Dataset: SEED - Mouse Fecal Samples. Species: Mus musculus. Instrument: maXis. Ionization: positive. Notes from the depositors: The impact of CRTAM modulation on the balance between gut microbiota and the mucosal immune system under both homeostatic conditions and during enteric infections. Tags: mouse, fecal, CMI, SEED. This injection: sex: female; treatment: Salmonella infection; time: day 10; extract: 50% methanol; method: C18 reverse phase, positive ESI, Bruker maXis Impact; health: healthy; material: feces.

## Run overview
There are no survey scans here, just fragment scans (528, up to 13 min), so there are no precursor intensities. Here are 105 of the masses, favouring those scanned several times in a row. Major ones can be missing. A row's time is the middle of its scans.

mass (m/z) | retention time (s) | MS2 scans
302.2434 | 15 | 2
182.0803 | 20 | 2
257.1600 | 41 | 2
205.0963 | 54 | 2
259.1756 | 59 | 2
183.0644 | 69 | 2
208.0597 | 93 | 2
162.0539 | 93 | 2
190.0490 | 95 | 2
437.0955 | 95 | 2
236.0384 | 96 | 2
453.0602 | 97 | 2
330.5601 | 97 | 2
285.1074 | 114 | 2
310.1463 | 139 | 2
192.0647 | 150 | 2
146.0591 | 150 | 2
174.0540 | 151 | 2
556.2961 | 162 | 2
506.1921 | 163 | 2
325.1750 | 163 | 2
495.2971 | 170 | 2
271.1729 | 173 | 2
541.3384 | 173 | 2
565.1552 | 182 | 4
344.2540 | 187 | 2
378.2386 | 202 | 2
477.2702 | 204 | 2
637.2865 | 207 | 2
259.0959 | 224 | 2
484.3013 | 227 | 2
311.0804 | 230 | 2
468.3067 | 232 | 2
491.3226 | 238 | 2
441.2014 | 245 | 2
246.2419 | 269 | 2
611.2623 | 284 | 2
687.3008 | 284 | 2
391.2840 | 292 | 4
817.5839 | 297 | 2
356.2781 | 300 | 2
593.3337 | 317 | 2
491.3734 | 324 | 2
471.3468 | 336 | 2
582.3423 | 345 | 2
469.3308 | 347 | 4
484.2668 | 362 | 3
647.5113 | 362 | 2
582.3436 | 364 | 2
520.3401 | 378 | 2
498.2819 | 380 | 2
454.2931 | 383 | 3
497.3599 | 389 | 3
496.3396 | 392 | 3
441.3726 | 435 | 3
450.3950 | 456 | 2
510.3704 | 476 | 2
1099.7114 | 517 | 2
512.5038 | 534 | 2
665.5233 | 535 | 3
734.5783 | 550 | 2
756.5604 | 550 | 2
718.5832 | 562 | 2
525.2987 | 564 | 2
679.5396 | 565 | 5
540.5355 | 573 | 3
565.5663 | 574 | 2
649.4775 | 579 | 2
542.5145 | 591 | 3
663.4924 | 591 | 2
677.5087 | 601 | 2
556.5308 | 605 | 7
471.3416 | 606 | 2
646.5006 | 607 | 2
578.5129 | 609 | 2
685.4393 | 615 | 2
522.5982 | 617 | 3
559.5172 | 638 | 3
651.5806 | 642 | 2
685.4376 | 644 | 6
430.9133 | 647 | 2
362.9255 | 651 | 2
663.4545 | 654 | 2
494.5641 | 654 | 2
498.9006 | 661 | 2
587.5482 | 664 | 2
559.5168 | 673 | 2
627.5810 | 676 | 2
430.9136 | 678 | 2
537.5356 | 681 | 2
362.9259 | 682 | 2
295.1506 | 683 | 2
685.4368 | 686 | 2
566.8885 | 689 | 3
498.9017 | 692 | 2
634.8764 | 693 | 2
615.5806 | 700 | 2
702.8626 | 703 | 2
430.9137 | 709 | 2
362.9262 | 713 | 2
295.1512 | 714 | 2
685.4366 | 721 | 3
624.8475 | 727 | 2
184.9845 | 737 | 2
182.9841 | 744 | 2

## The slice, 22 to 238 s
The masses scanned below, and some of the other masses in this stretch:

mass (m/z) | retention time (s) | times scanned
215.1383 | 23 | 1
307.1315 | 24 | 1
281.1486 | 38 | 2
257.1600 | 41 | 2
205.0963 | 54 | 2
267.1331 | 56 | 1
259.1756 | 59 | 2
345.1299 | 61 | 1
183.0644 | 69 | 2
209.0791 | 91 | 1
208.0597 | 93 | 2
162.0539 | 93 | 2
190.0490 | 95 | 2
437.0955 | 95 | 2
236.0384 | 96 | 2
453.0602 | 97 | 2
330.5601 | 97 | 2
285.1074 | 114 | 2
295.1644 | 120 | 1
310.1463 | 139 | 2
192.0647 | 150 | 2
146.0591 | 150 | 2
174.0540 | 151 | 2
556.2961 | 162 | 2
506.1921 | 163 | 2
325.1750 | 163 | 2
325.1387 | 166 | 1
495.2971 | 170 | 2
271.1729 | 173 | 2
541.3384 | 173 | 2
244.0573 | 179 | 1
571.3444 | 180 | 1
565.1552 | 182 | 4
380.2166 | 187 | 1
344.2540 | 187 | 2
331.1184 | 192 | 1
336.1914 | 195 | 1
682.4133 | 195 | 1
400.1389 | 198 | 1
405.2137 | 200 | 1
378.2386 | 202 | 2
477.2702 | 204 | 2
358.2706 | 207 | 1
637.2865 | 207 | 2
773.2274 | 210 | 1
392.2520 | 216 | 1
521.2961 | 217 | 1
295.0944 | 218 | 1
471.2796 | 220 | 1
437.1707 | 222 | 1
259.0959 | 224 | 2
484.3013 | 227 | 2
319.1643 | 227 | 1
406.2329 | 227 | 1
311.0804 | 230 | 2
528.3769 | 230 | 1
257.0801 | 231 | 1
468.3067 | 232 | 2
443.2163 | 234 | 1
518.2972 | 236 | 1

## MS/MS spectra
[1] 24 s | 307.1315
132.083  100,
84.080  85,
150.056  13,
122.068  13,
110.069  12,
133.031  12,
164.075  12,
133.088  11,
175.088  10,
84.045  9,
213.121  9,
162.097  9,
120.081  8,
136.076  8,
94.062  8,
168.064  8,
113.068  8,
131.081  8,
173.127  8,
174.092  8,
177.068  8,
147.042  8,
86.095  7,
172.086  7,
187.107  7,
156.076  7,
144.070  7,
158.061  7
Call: Best ion formula, uncertain: C12H23N2O5S+. Confidence 0.58.
Annotated peaks:
m/z 84.045 C4H6NO+
m/z 84.080 C5H10N+
m/z 86.095 C5H12N+
m/z 120.081 C8H10N+
m/z 131.081 C5H11N2O2+ (C7H12O3S lost)
m/z 132.083 C6H14NS+ (C6H9NO5 lost)
m/z 133.031 C5H9O2S+ (C7H14N2O3 lost)
m/z 136.076 C8H10NO+
m/z 147.042 C9H7O2+
m/z 168.064 C8H10NO3+
m/z 173.127 C8H17N2O2+ (C4H6O3S lost)
m/z 174.092 C8H16NOS+ (C4H7NO4 lost)
m/z 175.088 C7H15N2OS+ (C5H8O4 lost)
m/z 177.068 C6H13N2O2S+ (C6H10O3 lost)
m/z 187.107 C8H15N2O3+ (C4H8O2S lost)
m/z 213.121 C10H17N2O3+ (C2H6O2S lost)

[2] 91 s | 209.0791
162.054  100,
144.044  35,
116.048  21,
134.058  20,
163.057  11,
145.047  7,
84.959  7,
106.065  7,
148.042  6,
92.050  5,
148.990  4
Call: Small ions: 116.048 C8H6N+, 106.065 C7H8N+, 92.050 C6H6N+.

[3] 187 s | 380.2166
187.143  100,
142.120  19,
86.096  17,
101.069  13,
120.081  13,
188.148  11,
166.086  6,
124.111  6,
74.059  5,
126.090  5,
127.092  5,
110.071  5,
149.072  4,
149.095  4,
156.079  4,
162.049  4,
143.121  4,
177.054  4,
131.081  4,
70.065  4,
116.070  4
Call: C19H30N3O5+; most likely C19H29N3O5 as [M+H]+. No structure assigned. Confidence 0.96. Class: Polypeptides.
Structure candidates for C19H29N3O5 [M+H]+, most likely first:
Thr-Ile-Phe, CCC(C)C(NC(=O)C(N)C(C)O)C(=O)NC(Cc1ccccc1)C(=O)O 44%
Thr-Leu-Phe, CC(C)CC(NC(=O)C(N)C(C)O)C(=O)NC(Cc1ccccc1)C(=O)O 7%
other 49%
Annotated peaks:
m/z 74.059 C3H8NO+
m/z 86.096 C5H12N+
m/z 101.069 C4H9N2O+
m/z 110.071 C5H8N3+
m/z 120.081 C8H10N+
m/z 124.111 C8H14N+
m/z 126.090 C7H12NO+
m/z 131.081 C5H11N2O2+
m/z 149.095 C10H13O+
m/z 156.079 C11H10N+
m/z 162.049 C4H8N3O4+
m/z 166.086 C9H12NO2+
m/z 177.054 C10H9O3+
m/z 187.143 C9H19N2O2+ (C10H11NO3 lost)

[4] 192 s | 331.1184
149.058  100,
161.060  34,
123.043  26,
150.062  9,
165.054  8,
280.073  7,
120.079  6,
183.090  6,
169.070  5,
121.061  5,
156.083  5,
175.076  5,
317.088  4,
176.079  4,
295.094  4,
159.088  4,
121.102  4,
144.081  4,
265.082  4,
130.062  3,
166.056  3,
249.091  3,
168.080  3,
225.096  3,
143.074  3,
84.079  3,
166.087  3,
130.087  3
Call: C18H19O6+; most likely C18H18O6 as [M+H]+. No structure assigned. Confidence 0.93.
Structure candidates for C18H18O6 [M+H]+, most likely first:
3,4-bis[(3,4-dihydroxyphenyl)methyl]oxolan-2-one, O=C1OCC(Cc2ccc(O)c(O)c2)C1Cc1ccc(O)c(O)c1 13%
O=C1OCC(Cc2cc(O)cc(O)c2)C1Cc1cc(O)cc(O)c1 (in silico) 6%
other 81%
Annotated peaks:
m/z 123.043 C7H7O2+
m/z 149.058 C9H9O2+ (C9H10O4 lost)
m/z 161.060 C10H9O2+ (C8H10O4 lost)
m/z 165.054 C9H9O3+ (C9H10O3 lost)
m/z 295.094 C18H15O4+ (2 H2O lost)

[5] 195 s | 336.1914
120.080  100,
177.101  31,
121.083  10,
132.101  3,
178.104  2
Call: C17H26N3O4+; most likely C17H25N3O4 as [M+H]+. No structure assigned. Confidence 0.98.
Structure candidates for C17H25N3O4 [M+H]+, most likely first:
Gly-Phe-Leu, CC(C)CC(NC(=O)C(Cc1ccccc1)NC(=O)CN)C(=O)O 20%
Gly-Phe-Ile, CCC(C)C(NC(=O)C(Cc1ccccc1)NC(=O)CN)C(=O)O 6%
Phe-Gly-Leu, CC(C)CC(NC(=O)CNC(=O)C(N)Cc1ccccc1)C(=O)O 3%
other 71%
Annotated peaks:
m/z 120.080 C8H10N+
m/z 177.101 C10H13N2O+ (C7H13NO3 lost)

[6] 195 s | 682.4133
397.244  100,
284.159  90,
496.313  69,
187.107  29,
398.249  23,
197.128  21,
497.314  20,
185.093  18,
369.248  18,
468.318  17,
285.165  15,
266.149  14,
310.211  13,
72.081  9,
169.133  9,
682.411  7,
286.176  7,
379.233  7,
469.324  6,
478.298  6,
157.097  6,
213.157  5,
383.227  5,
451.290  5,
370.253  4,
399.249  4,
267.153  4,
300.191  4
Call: C32H56N7O9+; most likely C32H55N7O9 as [M+H]+. No structure assigned. Confidence 0.97. Class: Polypeptides.
Annotated peaks:
m/z 72.081 C4H10N+
m/z 157.097 C7H13N2O2+
m/z 169.133 C9H17N2O+
m/z 185.093 C11H11N3+•
m/z 187.107 C8H15N2O3+
m/z 197.128 C10H17N2O2+
m/z 266.149 C13H20N3O3+
m/z 310.211 C16H28N3O3+
m/z 682.411 C32H56N7O9+ precursor

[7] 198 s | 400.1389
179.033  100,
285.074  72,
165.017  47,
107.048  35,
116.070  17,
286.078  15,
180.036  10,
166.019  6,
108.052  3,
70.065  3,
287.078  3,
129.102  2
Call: C21H22NO7+; most likely C21H21NO7 as [M+H]+. No structure assigned. Confidence 0.96.
Annotated peaks:
m/z 107.048 C7H7O+
m/z 116.070 C5H10NO2+
m/z 165.017 C8H5O4+
m/z 179.033 C9H7O4+
m/z 285.074 C16H13O5+ (C5H9NO2 lost)

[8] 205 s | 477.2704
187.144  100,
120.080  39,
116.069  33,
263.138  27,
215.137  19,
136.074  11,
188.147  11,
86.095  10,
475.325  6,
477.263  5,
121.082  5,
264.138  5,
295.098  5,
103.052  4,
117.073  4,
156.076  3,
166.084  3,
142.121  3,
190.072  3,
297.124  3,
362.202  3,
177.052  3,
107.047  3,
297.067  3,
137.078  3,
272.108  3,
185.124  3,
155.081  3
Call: C24H37N4O6+; most likely C24H36N4O6 as [M+H]+. No structure assigned. Confidence 0.89. Class: Polypeptides.
Structure candidates for C24H36N4O6 [M+H]+, most likely first:
CCC(C)C(NC(=O)C(N)C(C)O)C(=O)NC(Cc1ccccc1)C(=O)N1CCCC1C(=O)O (in silico) 13%
CC(C)CC(NC(=O)C(N)C(C)O)C(=O)NC(Cc1ccccc1)C(=O)N1CCCC1C(=O)O (in silico) 8%
other 79%
Annotated peaks:
m/z 86.095 C5H12N+
m/z 120.080 C8H10N+
m/z 136.074 C8H10NO+
m/z 187.144 C9H19N2O2+
m/z 215.137 C10H19N2O3+
m/z 263.138 C14H19N2O3+
m/z 477.263 C24H37N4O6+ precursor

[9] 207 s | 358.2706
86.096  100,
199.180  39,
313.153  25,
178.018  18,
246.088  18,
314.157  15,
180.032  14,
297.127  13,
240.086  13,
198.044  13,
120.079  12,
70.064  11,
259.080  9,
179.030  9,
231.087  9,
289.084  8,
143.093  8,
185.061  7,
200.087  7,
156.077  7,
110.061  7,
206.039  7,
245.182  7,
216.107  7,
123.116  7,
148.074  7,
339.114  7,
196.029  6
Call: Best ion formula, uncertain: C18H36N3O4+. Confidence 0.56.
Structure candidates for C18H35N3O4 [M+H]+, most likely first:
Leu-leu-leu, CC(C)CC(N)C(=O)NC(CC(C)C)C(=O)NC(CC(C)C)C(=O)O 21%
Ile-Ile-Ile, CCC(C)C(N)C(=O)NC(C(=O)NC(C(=O)O)C(C)CC)C(C)CC 10%
Ile-Leu-Leu, CCC(C)C(N)C(=O)NC(CC(C)C)C(=O)NC(CC(C)C)C(=O)O 5%
Leu-Ile-Ile, CCC(C)C(NC(=O)C(NC(=O)C(N)CC(C)C)C(C)CC)C(=O)O 4%
other 60%
Annotated peaks:
m/z 70.064 C4H8N+
m/z 86.096 C5H12N+
m/z 110.061 C6H8NO+
m/z 120.079 C8H10N+
m/z 123.116 C9H15+
m/z 148.074 C9H10NO+
m/z 156.077 C6H10N3O2+
m/z 199.180 C11H23N2O+ (C7H13NO3 lost)

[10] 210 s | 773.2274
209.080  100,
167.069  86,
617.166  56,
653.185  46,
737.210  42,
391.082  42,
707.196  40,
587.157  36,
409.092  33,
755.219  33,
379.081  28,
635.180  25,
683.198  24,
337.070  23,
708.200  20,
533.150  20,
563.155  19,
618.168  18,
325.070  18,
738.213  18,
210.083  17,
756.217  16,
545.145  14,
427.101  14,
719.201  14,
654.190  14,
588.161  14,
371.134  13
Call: C37H41O18+; most likely C37H40O18 as [M+H]+. No structure assigned. Confidence 0.99.
Structure candidates for C37H40O18 [M+H]+, most likely first:
COc1cc(CCC(=O)OC2C(c3c(O)c(C4OC(CO)C(O)C(O)C4O)c(O)c4c(=O)cc(-c5ccc(O)cc5)oc34)OCC(O)C2O)cc(OC)c1O (in silico) 13%
COc1cc(CCC(=O)OC2C(c3c(O)c(C4OCC(O)C(O)C4O)c(O)c4c(=O)cc(-c5ccc(O)cc5)oc34)OC(CO)C(O)C2O)cc(OC)c1O (in silico) 4%
other 83%
Annotated peaks:
m/z 167.069 C9H11O3+
m/z 209.080 C11H13O4+
m/z 325.070 C18H13O6+
m/z 337.070 C19H13O6+
m/z 379.081 C21H15O7+
m/z 391.082 C15H19O12+
m/z 427.101 C22H19O9+
m/z 533.150 C22H29O15+
m/z 545.145 C23H29O15+
m/z 587.157 C25H31O16+ (C12H10O2 lost)
m/z 617.166 C26H33O17+ (C11H8O lost)
m/z 635.180 C26H35O18+ (C11H6 lost)
m/z 653.185 C33H33O14+ (C4H8O4 lost)
m/z 683.198 C34H35O15+ (C3H6O3 lost)
m/z 707.196 C36H35O15+
m/z 708.200 C36H36O15+•
m/z 755.219 C37H39O17+ (H2O lost)
m/z 756.217 C37H40O17+•

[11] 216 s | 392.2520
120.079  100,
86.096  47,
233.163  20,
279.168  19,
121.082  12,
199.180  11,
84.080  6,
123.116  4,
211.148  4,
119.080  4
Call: [M+H]+ of C21H33N3O4; a weak lead is Phe-Leu-Ile, CCC(C)C(NC(=O)C(CC(C)C)NC(=O)C(N)Cc1ccccc1)C(=O)O or something close to it. Confidence 0.52. Class: Polypeptides.
Annotated peaks:
m/z 84.080 C5H10N+
m/z 86.096 C5H12N+
m/z 120.079 C8H10N+
m/z 123.116 C9H15+
m/z 199.180 C11H23N2O+ (C10H11NO3 lost)
m/z 211.148 C16H19+ (C5H15N3O4 lost)
m/z 233.163 C14H21N2O+ (C7H13NO3 lost)
m/z 279.168 C15H23N2O3+ (C6H11NO lost)

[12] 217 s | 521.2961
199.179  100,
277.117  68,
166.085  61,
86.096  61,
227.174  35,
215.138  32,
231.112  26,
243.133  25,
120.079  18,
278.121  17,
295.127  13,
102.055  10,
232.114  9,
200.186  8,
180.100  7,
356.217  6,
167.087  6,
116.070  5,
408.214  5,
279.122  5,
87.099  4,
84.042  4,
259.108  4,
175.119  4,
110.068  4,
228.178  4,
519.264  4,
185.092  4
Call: C26H41N4O7+; most likely C26H40N4O7 as [M+H]+. No structure assigned. Confidence 0.97.
Structure candidates for C26H40N4O7 [M+H]+, most likely first:
CCC(C)C(N)C(=O)NC(C(=O)NC(CCC(=O)O)C(=O)NC(Cc1ccccc1)C(=O)O)C(C)CC (in silico) 11%
CCC(C)C(N)C(=O)NC(CC(C)C)C(=O)NC(CCC(=O)O)C(=O)NC(Cc1ccccc1)C(=O)O (in silico) 4%
CCC(C)C(NC(=O)C(N)CC(C)C)C(=O)NC(CCC(=O)O)C(=O)NC(Cc1ccccc1)C(=O)O (in silico) 4%
other 81%
Annotated peaks:
m/z 86.096 C5H12N+
m/z 102.055 C4H8NO2+
m/z 116.070 C5H10NO2+
m/z 120.079 C8H10N+
m/z 166.085 C9H12NO2+
m/z 180.100 C10H14NO2+
m/z 199.179 C11H23N2O+
m/z 215.138 C10H19N2O3+
m/z 227.174 C12H23N2O2+
m/z 231.112 C13H15N2O2+
m/z 243.133 C11H19N2O4+
m/z 277.117 C14H17N2O4+
m/z 295.127 C14H19N2O5+
m/z 408.214 C25H30NO4+

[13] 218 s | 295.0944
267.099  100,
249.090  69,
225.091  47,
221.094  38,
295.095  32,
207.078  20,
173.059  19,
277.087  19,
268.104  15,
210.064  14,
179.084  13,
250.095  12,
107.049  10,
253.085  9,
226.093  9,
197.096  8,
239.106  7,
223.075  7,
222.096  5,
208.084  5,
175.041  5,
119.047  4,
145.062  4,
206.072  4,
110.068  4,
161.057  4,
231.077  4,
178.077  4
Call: Composition C18H15O4+; not identified further. Confidence 1.00.
Annotated peaks:
m/z 107.049 C7H7O+ (C11H8O3 lost)
m/z 119.047 C8H7O+ (C10H8O3 lost)
m/z 173.059 C11H9O2+ (C7H6O2 lost)
m/z 179.084 C14H11+ (C4H4O4 lost)
m/z 197.096 C14H13O+ (C4H2O3 lost)
m/z 207.078 C15H11O+ (C3H4O3 lost)
m/z 221.094 C16H13O+ (C2H2O3 lost)
m/z 223.075 C15H11O2+ (C3H4O2 lost)
m/z 225.091 C15H13O2+ (C3H2O2 lost)
m/z 239.106 C16H15O2+ (C2O2 lost)
m/z 249.090 C17H13O2+ (CH2O2 lost)
m/z 253.085 C16H13O3+ (C2H2O lost)
m/z 267.099 C17H15O3+ (CO lost)
m/z 295.095 C18H15O4+ precursor

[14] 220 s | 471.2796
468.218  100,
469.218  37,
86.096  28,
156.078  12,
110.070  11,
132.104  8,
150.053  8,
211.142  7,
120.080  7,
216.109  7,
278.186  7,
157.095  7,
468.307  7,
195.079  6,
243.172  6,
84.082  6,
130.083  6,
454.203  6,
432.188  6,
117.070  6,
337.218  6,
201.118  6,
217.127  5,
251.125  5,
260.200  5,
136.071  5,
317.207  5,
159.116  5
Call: Composition C22H39N4O7+; not identified further. A better scan would help confirm this. Some main peaks are unassigned, so the spectrum may be mixed.

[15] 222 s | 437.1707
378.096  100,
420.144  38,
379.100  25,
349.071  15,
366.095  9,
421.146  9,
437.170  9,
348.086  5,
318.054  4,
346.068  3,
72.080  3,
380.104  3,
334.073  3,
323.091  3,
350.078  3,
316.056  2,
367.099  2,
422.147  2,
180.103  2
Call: Precursor ion composition C24H25N2O6+; no structure assigned.
Annotated peaks:
m/z 348.086 C20H14NO5+ (C4H11NO lost)
m/z 366.095 C20H16NO6+ (C4H9N lost)
m/z 378.096 C21H16NO6+ (C3H9N lost)
m/z 420.144 C24H22NO6+ (NH3 lost)
m/z 437.170 C24H25N2O6+ precursor

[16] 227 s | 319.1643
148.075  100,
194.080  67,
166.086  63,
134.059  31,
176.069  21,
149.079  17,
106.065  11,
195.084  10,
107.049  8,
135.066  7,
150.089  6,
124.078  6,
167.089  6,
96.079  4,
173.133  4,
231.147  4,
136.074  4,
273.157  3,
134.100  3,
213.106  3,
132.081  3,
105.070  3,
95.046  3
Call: C17H23N2O4+; most likely C17H22N2O4 as [M+H]+. No structure assigned. Confidence 0.87.
Annotated peaks:
m/z 106.065 C7H8N+
m/z 107.049 C7H7O+
m/z 134.059 C8H8NO+ (C9H15NO3 lost)
m/z 148.075 C9H10NO+ (C8H13NO3 lost)
m/z 166.086 C9H12NO2+ (C8H11NO2 lost)
m/z 176.069 C10H10NO2+ (C7H13NO2 lost)
m/z 194.080 C10H12NO3+ (C7H11NO lost)

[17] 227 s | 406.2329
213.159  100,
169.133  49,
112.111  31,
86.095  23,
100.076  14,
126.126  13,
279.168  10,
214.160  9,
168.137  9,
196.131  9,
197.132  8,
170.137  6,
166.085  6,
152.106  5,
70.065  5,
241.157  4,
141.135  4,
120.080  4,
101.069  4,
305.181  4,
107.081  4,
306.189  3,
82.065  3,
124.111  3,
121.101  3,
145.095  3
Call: C21H32N3O5+; most likely C21H31N3O5 as [M+H]+. No structure assigned. Confidence 0.93.
Annotated peaks:
m/z 70.065 C4H8N+
m/z 86.095 C5H12N+
m/z 100.076 C5H10NO+
m/z 112.111 C7H14N+
m/z 126.126 C8H16N+
m/z 152.106 C9H14NO+
m/z 166.085 C9H12NO2+
m/z 168.137 C10H18NO+
m/z 169.133 C9H17N2O+
m/z 196.131 C11H18NO2+
m/z 197.132 C15H17+
m/z 213.159 C11H21N2O2+ (C10H11NO3 lost)
m/z 241.157 C17H21O+ (C4H11N3O4 lost)
m/z 279.168 C15H23N2O3+ (C6H9NO2 lost)

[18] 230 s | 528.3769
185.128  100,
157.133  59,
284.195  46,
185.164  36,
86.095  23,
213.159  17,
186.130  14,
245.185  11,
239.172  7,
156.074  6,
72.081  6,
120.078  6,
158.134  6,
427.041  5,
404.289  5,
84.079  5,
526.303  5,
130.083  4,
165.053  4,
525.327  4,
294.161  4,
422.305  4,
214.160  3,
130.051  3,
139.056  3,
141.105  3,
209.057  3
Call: C26H50N5O6+; most likely C26H49N5O6 as [M+H]+. No structure assigned. Confidence 0.97.
Annotated peaks:
m/z 72.081 C4H10N+
m/z 86.095 C5H12N+
m/z 157.133 C8H17N2O+
m/z 165.053 C9H9O3+
m/z 185.128 C9H17N2O2+
m/z 185.164 C10H21N2O+
m/z 213.159 C11H21N2O2+
m/z 245.185 C12H25N2O3+
m/z 284.195 C14H26N3O3+
m/z 404.289 C23H38N3O3+

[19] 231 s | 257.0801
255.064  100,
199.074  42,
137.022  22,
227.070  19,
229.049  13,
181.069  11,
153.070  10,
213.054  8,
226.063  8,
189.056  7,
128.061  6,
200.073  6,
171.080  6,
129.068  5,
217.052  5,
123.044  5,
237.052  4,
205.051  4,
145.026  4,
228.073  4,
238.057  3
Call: [M+H]+ of C15H12O4, probably Dihydrodaidzein, O=C1c2ccc(O)cc2OCC1c1ccc(O)cc1.

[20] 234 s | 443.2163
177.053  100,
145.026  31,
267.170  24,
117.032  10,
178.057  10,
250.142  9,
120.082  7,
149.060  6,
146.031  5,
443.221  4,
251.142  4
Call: Composition C24H31N2O6+; not identified further. Confidence 0.95. Class: Cinnamic acids and derivatives.
Annotated peaks:
m/z 117.032 C8H5O+
m/z 177.053 C10H9O3+
m/z 250.142 C14H20NO3+ (C10H11NO3 lost)
m/z 267.170 C14H23N2O3+ (C10H8O3 lost)

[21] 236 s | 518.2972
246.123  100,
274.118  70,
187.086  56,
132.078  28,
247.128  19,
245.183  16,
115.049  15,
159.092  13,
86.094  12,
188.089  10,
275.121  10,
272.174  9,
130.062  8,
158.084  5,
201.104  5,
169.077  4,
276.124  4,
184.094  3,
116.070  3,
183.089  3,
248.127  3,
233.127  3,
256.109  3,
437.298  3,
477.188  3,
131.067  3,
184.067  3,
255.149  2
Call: Composition C26H40N5O6+; not identified further. Confidence 1.00. Class: Polypeptides.
Annotated peaks:
m/z 115.049 C4H7N2O2+
m/z 159.092 C10H11N2+
m/z 187.086 C11H11N2O+
m/z 245.183 C12H25N2O3+
m/z 246.123 C13H16N3O2+
m/z 272.174 C16H22N3O+
m/z 274.118 C14H16N3O3+

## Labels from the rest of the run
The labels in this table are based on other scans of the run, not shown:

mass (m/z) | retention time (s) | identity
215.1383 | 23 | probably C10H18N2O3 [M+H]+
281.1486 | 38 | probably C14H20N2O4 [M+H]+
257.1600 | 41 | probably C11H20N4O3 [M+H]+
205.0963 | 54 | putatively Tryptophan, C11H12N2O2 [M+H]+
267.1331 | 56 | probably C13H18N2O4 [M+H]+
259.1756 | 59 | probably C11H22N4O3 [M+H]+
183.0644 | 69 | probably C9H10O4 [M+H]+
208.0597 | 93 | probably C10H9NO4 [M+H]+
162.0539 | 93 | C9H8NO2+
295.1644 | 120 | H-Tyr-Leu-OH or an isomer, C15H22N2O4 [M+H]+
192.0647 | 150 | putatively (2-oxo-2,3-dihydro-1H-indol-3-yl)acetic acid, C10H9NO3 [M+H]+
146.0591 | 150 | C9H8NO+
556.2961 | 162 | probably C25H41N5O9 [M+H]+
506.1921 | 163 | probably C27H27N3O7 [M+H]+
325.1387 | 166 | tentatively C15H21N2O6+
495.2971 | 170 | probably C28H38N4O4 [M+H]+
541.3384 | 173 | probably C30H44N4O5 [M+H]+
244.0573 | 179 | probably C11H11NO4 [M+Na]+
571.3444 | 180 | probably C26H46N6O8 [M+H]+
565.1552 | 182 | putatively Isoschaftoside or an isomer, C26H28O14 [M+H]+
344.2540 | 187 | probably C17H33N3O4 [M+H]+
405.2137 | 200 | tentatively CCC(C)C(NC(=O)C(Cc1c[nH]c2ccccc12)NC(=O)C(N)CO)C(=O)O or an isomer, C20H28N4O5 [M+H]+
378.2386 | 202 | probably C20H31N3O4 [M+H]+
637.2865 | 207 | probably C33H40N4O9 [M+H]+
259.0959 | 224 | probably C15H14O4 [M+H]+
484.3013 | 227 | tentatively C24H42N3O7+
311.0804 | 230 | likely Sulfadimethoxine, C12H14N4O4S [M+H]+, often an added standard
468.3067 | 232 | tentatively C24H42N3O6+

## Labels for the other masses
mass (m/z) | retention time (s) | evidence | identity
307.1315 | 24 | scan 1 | tentatively C12H23N2O5S+
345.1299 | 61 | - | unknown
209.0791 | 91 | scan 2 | unknown
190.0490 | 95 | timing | probably [M+H-H2O]+ of the molecule that gives 208.0597 (C10H9NO4)
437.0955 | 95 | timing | probably [2M+Na]+ of the molecule that gives 208.0597 (C10H9NO4)
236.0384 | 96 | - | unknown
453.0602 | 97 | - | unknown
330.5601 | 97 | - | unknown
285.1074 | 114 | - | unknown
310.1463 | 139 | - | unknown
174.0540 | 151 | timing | probably [M+H-H2O]+ of the molecule that gives 192.0647 (putatively (2-oxo-2,3-dihydro-1H-indol-3-yl)acetic acid)
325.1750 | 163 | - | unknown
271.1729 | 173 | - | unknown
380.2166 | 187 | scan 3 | probably C19H29N3O5 [M+H]+
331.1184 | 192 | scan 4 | probably C18H18O6 [M+H]+
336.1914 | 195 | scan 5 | probably C17H25N3O4 [M+H]+
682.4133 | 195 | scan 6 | probably C32H55N7O9 [M+H]+
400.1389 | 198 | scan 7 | probably C21H21NO7 [M+H]+
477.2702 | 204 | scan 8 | probably C24H36N4O6 [M+H]+
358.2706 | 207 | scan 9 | tentatively C18H36N3O4+
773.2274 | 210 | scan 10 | probably C37H40O18 [M+H]+
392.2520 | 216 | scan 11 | tentatively Phe-Leu-Ile or an isomer, C21H33N3O4 [M+H]+
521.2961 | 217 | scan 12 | probably C26H40N4O7 [M+H]+
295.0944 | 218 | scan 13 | C18H15O4+
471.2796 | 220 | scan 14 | probably C22H39N4O7+ (the spectrum may be mixed)
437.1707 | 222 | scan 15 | C24H25N2O6+
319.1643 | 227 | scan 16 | probably C17H22N2O4 [M+H]+
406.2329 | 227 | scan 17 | probably C21H31N3O5 [M+H]+
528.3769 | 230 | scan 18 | probably C26H49N5O6 [M+H]+
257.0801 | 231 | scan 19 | likely Dihydrodaidzein, C15H12O4 [M+H]+
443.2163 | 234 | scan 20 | C24H31N2O6+
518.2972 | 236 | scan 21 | C26H40N5O6+

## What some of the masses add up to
- At 93 s, 3 masses probably come from one molecule, C10H9NO4: 208.0597 [M+H]+, 190.0490 [M+H-H2O]+ and 437.0955 [2M+Na]+.
- At 150 s, 2 masses probably come from one molecule, putatively (2-oxo-2,3-dihydro-1H-indol-3-yl)acetic acid (C10H9NO3): 192.0647 [M+H]+ and 174.0540 [M+H-H2O]+.